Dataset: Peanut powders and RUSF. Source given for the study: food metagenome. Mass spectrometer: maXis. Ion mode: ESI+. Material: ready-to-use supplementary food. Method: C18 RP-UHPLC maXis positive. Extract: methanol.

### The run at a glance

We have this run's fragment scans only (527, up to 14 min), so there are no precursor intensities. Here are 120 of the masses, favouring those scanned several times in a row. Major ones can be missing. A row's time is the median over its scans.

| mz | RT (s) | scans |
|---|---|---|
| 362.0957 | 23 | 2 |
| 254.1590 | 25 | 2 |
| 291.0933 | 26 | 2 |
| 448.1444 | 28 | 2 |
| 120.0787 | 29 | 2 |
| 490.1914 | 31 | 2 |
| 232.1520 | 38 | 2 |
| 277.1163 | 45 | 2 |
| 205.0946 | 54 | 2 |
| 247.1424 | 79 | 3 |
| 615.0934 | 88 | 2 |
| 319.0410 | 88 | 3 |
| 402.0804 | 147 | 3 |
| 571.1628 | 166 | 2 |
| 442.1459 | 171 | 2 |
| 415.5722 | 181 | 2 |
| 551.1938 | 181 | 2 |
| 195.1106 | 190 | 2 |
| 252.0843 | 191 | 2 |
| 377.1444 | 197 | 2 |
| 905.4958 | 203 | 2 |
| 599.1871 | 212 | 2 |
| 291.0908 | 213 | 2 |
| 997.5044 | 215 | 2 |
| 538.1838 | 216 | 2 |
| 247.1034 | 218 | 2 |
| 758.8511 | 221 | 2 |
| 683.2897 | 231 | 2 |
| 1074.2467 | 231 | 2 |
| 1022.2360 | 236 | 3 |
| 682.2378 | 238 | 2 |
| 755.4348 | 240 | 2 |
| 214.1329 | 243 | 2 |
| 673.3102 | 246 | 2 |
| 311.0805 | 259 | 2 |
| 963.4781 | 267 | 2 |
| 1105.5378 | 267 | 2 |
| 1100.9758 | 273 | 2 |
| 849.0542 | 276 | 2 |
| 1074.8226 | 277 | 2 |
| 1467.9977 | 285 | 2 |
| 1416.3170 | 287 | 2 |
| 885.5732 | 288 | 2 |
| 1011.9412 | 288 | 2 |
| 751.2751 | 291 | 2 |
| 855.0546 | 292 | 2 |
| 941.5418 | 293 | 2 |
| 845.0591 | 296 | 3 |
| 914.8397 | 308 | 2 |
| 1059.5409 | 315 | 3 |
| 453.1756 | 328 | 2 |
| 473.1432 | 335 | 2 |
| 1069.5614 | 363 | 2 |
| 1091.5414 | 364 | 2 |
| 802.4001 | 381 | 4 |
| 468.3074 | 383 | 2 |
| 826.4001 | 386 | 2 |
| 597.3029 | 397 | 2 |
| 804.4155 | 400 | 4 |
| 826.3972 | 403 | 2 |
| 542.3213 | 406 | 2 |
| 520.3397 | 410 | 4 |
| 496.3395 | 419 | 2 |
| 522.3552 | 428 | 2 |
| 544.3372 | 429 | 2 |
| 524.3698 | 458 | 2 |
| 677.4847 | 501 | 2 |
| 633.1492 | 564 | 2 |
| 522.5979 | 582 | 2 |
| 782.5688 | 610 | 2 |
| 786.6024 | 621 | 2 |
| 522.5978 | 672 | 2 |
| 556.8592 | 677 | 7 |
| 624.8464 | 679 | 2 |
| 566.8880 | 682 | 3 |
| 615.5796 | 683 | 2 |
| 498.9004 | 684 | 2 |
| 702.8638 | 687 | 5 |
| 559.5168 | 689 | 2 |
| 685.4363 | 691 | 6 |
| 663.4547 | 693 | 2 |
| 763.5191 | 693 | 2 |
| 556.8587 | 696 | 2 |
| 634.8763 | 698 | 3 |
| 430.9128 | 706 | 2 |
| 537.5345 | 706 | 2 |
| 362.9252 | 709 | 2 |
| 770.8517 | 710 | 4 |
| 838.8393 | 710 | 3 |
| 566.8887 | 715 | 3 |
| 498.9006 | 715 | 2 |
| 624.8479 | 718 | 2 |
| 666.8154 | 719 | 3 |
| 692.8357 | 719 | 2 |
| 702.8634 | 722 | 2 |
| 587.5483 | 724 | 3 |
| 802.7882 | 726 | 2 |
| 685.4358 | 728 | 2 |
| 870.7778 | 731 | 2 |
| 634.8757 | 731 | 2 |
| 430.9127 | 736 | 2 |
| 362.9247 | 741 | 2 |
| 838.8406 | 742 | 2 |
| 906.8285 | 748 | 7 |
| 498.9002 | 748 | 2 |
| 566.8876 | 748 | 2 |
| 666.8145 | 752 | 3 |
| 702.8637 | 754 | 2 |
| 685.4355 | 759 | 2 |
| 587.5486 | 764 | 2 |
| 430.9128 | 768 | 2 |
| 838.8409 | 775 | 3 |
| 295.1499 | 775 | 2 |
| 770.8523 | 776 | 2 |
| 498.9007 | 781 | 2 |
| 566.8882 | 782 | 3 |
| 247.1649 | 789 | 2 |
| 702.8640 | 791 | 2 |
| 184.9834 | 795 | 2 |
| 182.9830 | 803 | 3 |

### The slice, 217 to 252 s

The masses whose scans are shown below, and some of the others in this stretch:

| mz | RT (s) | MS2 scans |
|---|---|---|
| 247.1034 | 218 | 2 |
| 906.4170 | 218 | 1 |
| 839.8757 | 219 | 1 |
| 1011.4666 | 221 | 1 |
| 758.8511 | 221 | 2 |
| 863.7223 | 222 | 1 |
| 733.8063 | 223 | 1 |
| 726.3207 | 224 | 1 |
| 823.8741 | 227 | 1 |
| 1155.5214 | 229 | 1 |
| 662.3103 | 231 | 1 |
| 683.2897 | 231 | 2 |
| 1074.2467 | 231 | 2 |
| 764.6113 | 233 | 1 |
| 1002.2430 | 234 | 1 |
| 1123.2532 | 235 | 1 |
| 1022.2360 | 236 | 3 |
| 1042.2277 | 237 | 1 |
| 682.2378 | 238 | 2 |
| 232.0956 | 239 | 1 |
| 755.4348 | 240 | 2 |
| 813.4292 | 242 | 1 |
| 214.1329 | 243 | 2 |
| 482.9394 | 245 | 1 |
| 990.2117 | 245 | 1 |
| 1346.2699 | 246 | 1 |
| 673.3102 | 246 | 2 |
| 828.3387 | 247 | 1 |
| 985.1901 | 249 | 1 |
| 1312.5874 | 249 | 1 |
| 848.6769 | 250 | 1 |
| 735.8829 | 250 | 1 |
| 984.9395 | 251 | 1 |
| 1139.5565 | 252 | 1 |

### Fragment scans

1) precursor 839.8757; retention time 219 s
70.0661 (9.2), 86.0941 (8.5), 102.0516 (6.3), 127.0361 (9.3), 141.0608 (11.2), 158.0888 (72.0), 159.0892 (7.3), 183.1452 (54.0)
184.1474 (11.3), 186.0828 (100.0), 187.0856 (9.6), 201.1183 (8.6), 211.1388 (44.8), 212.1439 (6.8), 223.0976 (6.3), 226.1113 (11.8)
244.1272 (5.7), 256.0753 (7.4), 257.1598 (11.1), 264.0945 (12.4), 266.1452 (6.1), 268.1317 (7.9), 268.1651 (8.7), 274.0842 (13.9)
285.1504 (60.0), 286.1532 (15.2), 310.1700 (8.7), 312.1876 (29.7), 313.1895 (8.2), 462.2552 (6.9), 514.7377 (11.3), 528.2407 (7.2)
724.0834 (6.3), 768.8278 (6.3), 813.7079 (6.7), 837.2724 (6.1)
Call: Low-mass fragments fit 86.0941 C5H12N+, 70.0661 C4H8N+.

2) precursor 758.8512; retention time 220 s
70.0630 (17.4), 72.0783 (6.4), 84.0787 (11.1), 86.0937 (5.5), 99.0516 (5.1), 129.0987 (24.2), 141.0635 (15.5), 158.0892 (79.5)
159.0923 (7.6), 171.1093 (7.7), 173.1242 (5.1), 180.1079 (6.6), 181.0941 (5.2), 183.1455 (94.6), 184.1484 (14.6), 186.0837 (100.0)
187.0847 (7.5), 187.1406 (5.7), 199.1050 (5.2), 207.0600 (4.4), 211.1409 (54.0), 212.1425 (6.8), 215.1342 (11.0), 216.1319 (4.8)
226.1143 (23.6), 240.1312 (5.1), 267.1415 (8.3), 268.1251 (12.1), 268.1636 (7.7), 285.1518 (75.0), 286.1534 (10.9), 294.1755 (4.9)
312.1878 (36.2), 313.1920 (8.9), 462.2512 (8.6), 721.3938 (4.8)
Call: Low-mass fragments fit 84.0787 C5H10N+, 70.0630 C4H8N+. Commonly read as 70.0630 (proline immonium), though other structures fit.

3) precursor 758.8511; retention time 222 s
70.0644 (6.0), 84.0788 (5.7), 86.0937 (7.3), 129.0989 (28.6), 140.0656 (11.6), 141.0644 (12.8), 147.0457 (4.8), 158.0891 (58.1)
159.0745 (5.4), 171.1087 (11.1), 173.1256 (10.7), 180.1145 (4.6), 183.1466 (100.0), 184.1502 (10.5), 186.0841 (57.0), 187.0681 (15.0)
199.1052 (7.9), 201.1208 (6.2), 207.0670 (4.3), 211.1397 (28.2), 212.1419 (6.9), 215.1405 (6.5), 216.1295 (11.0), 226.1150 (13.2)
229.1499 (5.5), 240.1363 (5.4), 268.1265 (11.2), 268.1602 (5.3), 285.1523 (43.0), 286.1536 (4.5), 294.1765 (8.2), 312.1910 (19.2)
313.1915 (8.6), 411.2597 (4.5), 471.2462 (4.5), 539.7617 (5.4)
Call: Low-mass fragments fit 84.0788 C5H10N+, 70.0644 C4H8N+.

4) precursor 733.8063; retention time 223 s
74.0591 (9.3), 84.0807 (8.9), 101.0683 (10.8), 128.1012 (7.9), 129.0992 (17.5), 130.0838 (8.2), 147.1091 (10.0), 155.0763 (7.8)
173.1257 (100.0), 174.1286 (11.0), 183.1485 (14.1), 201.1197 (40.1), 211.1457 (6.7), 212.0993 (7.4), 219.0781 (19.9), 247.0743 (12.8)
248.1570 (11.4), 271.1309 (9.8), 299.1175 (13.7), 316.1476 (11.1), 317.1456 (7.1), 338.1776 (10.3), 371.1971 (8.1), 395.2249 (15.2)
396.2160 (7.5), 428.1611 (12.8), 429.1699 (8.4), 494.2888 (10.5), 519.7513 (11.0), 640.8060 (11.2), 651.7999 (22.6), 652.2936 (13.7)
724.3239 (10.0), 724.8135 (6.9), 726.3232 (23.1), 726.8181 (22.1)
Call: Low-mass fragments fit 101.0683 C4H9N2O+, 84.0807 C5H10N+, 74.0591 C3H8NO+.

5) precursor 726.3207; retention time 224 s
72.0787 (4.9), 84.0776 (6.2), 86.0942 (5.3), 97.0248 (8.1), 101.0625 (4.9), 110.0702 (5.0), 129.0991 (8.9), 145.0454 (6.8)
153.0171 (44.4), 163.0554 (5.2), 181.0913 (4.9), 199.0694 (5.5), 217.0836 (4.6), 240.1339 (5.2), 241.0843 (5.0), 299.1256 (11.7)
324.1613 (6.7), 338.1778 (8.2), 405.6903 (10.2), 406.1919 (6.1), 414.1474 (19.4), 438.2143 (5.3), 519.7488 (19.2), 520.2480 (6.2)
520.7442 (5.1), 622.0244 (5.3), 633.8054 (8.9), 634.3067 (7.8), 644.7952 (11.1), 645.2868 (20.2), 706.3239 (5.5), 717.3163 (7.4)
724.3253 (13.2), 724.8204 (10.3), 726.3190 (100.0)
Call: Low-mass fragments fit 86.0942 C5H12N+, 72.0787 C4H10N+.

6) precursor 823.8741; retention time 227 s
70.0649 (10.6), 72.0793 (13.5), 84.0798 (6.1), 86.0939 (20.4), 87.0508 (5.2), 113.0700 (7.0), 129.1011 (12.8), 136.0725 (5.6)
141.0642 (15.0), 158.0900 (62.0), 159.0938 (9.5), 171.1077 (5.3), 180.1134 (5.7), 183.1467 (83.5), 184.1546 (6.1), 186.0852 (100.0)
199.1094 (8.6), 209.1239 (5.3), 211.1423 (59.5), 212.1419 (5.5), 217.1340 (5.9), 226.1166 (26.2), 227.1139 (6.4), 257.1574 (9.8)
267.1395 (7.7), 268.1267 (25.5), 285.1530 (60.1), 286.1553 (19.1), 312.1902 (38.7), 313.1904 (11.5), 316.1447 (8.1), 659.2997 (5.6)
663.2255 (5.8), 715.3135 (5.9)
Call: Low-mass fragments fit 113.0700 C5H9N2O+, 86.0939 C5H12N+, 84.0798 C5H10N+, 72.0793 C4H10N+, 70.0649 C4H8N+. Commonly read as 86.0939 (leucine or isoleucine immonium), though other structures fit.

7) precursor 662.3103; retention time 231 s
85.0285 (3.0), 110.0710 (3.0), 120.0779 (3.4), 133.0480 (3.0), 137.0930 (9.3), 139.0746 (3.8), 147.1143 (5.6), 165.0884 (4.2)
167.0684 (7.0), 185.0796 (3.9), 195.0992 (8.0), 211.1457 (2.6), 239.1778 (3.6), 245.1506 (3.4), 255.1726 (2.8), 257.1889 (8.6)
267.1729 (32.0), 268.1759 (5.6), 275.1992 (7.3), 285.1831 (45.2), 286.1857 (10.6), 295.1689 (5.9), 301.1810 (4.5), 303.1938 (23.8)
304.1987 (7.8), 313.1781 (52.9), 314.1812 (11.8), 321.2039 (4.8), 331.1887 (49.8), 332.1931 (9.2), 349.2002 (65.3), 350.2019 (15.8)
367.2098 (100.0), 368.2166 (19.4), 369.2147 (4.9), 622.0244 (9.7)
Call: Candidate ion formulas, none certain: C41H44NO7+ 0.14.

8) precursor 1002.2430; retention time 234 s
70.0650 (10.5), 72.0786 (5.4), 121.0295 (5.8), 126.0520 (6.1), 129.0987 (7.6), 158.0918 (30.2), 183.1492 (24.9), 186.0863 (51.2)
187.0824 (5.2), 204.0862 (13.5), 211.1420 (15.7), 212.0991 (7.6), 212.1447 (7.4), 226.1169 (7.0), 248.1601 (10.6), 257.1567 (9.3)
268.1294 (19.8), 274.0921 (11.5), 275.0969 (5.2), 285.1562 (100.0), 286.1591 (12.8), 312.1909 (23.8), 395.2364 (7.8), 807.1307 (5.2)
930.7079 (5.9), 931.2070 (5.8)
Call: Low-mass fragments fit 72.0786 C4H10N+, 70.0650 C4H8N+.

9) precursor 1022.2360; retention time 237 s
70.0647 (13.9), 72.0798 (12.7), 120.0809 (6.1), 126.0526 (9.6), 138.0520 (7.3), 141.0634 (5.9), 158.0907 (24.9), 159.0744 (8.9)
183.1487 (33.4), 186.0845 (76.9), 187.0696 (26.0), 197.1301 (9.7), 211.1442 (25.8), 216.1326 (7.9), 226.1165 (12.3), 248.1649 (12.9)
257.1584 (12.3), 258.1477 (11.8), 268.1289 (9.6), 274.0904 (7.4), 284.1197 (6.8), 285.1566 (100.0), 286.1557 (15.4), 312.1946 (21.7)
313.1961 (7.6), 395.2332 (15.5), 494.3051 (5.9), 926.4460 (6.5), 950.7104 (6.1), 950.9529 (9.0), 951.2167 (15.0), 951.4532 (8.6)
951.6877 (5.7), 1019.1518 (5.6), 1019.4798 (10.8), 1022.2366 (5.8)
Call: Low-mass fragments fit 72.0798 C4H10N+, 70.0647 C4H8N+.

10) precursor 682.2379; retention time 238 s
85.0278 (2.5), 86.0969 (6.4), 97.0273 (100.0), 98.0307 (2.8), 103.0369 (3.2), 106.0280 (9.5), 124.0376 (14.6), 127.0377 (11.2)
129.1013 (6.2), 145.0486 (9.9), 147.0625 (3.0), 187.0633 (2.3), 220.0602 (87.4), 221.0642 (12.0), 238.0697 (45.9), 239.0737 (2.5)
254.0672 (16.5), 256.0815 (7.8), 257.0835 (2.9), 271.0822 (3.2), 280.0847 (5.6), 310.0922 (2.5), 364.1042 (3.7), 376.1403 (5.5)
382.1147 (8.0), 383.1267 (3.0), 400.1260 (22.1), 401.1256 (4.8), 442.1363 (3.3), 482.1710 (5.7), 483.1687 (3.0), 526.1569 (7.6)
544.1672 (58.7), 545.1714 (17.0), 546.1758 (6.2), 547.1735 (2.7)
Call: C31H40NO16+; most likely C31H39NO16 as [M+H]+. No structure assigned.

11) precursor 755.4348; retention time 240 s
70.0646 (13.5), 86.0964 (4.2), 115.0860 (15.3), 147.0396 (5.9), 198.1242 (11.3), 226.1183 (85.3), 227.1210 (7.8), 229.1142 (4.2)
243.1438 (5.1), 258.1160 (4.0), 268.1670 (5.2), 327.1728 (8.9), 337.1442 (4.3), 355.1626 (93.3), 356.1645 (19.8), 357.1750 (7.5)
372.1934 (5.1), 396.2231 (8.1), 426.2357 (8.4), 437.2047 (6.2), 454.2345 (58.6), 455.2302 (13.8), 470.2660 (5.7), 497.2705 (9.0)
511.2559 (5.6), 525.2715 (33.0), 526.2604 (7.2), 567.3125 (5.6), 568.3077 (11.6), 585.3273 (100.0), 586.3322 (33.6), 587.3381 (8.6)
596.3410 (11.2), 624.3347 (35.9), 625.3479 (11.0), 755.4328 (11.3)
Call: Candidate ion formulas, none certain: C34H59N8O11+ 0.13. Low-mass fragments fit 115.0860 C5H11N2O+, 70.0646 C4H8N+.

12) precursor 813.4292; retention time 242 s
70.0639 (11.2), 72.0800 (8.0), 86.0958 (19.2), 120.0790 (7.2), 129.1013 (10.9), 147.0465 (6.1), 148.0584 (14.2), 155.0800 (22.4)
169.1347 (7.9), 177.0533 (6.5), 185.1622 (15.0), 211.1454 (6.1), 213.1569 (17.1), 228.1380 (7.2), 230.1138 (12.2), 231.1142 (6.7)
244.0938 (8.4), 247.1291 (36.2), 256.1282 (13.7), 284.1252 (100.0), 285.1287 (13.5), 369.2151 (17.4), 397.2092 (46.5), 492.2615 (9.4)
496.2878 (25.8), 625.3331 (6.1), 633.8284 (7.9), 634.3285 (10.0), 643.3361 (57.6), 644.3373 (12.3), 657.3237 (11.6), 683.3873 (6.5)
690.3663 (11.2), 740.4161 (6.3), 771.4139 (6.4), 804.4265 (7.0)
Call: Low-mass fragments fit 86.0958 C5H12N+, 72.0800 C4H10N+, 70.0639 C4H8N+. Commonly read as 86.0958 (leucine or isoleucine immonium), though other structures fit.

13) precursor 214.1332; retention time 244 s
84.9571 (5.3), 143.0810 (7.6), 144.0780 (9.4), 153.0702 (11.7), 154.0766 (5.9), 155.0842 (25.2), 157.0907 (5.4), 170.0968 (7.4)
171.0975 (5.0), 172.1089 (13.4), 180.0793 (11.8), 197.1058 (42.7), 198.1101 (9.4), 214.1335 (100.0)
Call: Tentative composition C13H16N3+. The call may need more than this one scan.

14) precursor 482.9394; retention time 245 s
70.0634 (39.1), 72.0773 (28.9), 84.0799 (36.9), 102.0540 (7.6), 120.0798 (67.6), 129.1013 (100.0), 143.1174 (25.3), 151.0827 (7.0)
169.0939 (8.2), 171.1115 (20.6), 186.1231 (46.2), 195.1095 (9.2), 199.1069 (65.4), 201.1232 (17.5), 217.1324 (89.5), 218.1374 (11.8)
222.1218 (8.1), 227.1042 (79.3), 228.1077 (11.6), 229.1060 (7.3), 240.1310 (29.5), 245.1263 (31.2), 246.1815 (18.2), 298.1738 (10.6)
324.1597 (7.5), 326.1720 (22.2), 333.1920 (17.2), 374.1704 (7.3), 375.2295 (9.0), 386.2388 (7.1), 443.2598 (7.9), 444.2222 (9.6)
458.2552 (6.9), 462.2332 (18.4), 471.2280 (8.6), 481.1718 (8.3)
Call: Low-mass fragments fit 120.0798 C8H10N+, 102.0540 C4H8NO2+, 84.0799 C5H10N+, 70.0634 C4H8N+. Commonly read as 120.0798 (phenylalanine immonium), 84.0799 (lysine or pipecolate immonium), 70.0634 (proline immonium), though other structures fit.

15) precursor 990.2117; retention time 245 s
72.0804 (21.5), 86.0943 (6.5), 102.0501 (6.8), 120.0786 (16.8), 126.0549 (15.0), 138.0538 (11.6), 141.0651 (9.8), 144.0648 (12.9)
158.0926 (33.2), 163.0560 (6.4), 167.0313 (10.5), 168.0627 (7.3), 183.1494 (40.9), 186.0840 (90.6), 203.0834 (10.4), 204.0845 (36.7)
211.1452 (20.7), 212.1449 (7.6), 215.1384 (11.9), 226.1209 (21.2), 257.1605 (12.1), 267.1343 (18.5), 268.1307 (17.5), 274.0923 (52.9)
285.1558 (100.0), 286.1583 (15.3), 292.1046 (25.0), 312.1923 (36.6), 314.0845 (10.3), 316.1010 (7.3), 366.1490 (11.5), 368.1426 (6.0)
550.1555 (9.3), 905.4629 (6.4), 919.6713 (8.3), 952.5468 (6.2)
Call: Low-mass fragments fit 126.0549 C6H8NO2+, 86.0943 C5H12N+, 72.0804 C4H10N+.

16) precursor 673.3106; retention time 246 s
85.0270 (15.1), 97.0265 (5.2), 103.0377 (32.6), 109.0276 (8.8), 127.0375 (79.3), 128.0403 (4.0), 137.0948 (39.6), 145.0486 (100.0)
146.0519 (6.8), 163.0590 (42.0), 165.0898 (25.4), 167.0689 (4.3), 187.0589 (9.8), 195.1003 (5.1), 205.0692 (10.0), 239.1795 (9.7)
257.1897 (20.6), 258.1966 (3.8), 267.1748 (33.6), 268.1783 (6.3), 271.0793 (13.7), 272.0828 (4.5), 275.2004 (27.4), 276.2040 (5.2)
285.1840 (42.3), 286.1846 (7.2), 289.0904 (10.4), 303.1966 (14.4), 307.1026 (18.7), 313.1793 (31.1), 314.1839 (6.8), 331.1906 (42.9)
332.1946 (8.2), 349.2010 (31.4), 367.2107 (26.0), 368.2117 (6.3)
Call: C32H49O15+; most likely C32H48O15 as [M+H]+. No structure assigned.

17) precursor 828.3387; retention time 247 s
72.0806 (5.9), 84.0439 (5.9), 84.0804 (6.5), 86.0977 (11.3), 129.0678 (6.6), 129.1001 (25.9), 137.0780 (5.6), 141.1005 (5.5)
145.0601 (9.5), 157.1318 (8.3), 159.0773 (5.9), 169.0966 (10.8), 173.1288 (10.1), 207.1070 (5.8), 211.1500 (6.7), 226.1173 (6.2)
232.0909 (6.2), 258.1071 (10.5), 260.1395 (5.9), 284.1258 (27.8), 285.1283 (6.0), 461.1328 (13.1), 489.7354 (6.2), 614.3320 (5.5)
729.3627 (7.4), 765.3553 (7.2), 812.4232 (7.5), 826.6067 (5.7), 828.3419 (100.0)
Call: Low-mass fragments fit 84.0804 C5H10N+, 84.0439 C4H6NO+, 72.0806 C4H10N+. Commonly read as 84.0804 (lysine or pipecolate immonium), 84.0439 (glutamate or glutamine fragment), though other structures fit.

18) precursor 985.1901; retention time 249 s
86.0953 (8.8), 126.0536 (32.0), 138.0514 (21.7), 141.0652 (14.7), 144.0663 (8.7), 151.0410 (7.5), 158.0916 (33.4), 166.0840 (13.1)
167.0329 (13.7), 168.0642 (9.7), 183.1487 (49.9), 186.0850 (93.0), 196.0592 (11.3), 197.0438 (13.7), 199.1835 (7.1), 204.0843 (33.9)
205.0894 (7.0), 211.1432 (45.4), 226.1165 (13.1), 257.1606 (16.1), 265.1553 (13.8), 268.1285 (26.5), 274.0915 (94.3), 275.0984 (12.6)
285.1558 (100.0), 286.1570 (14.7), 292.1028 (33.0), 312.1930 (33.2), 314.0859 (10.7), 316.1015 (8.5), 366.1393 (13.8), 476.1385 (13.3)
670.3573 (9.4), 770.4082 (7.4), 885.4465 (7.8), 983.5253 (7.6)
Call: Low-mass fragments fit 86.0953 C5H12N+.

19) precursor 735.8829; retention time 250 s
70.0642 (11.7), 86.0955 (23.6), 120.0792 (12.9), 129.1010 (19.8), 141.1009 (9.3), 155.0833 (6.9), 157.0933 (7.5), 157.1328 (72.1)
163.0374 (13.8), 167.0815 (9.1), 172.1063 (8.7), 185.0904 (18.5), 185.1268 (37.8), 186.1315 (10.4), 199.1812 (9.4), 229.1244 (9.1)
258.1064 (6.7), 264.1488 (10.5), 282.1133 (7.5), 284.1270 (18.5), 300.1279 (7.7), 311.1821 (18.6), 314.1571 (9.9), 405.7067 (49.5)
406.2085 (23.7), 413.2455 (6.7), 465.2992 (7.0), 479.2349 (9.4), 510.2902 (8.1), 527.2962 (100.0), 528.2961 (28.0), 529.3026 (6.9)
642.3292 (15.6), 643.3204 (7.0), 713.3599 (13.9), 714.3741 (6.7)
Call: Low-mass fragments fit 86.0955 C5H12N+, 70.0642 C4H8N+. Commonly read as 86.0955 (leucine or isoleucine immonium), though other structures fit.

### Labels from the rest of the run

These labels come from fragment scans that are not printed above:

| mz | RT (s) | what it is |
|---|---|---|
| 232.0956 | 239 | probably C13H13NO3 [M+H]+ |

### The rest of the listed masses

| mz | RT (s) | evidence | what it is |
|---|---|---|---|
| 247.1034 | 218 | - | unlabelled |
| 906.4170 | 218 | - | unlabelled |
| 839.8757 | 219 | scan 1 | unlabelled |
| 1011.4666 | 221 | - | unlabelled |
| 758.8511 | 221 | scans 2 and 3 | unlabelled |
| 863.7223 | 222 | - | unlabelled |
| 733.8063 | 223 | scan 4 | unlabelled |
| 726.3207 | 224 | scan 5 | unlabelled |
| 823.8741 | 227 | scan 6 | unlabelled |
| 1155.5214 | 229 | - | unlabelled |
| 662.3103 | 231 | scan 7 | unlabelled |
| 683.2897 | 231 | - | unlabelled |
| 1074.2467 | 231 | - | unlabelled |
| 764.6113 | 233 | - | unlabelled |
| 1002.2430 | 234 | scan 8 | unlabelled |
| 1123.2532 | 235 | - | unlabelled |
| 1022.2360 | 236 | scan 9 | unlabelled |
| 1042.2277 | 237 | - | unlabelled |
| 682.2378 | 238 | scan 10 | probably C31H39NO16 [M+H]+ |
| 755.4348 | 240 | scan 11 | unlabelled |
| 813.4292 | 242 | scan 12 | unlabelled |
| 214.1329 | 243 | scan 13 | tentatively C13H16N3+ |
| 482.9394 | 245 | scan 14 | unlabelled |
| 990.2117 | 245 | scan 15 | unlabelled |
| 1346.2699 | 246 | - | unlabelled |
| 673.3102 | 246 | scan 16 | probably C32H48O15 [M+H]+ |
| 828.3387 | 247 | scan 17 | unlabelled |
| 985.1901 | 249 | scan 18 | unlabelled |
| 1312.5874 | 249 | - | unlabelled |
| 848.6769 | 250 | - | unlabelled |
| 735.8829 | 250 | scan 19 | unlabelled |
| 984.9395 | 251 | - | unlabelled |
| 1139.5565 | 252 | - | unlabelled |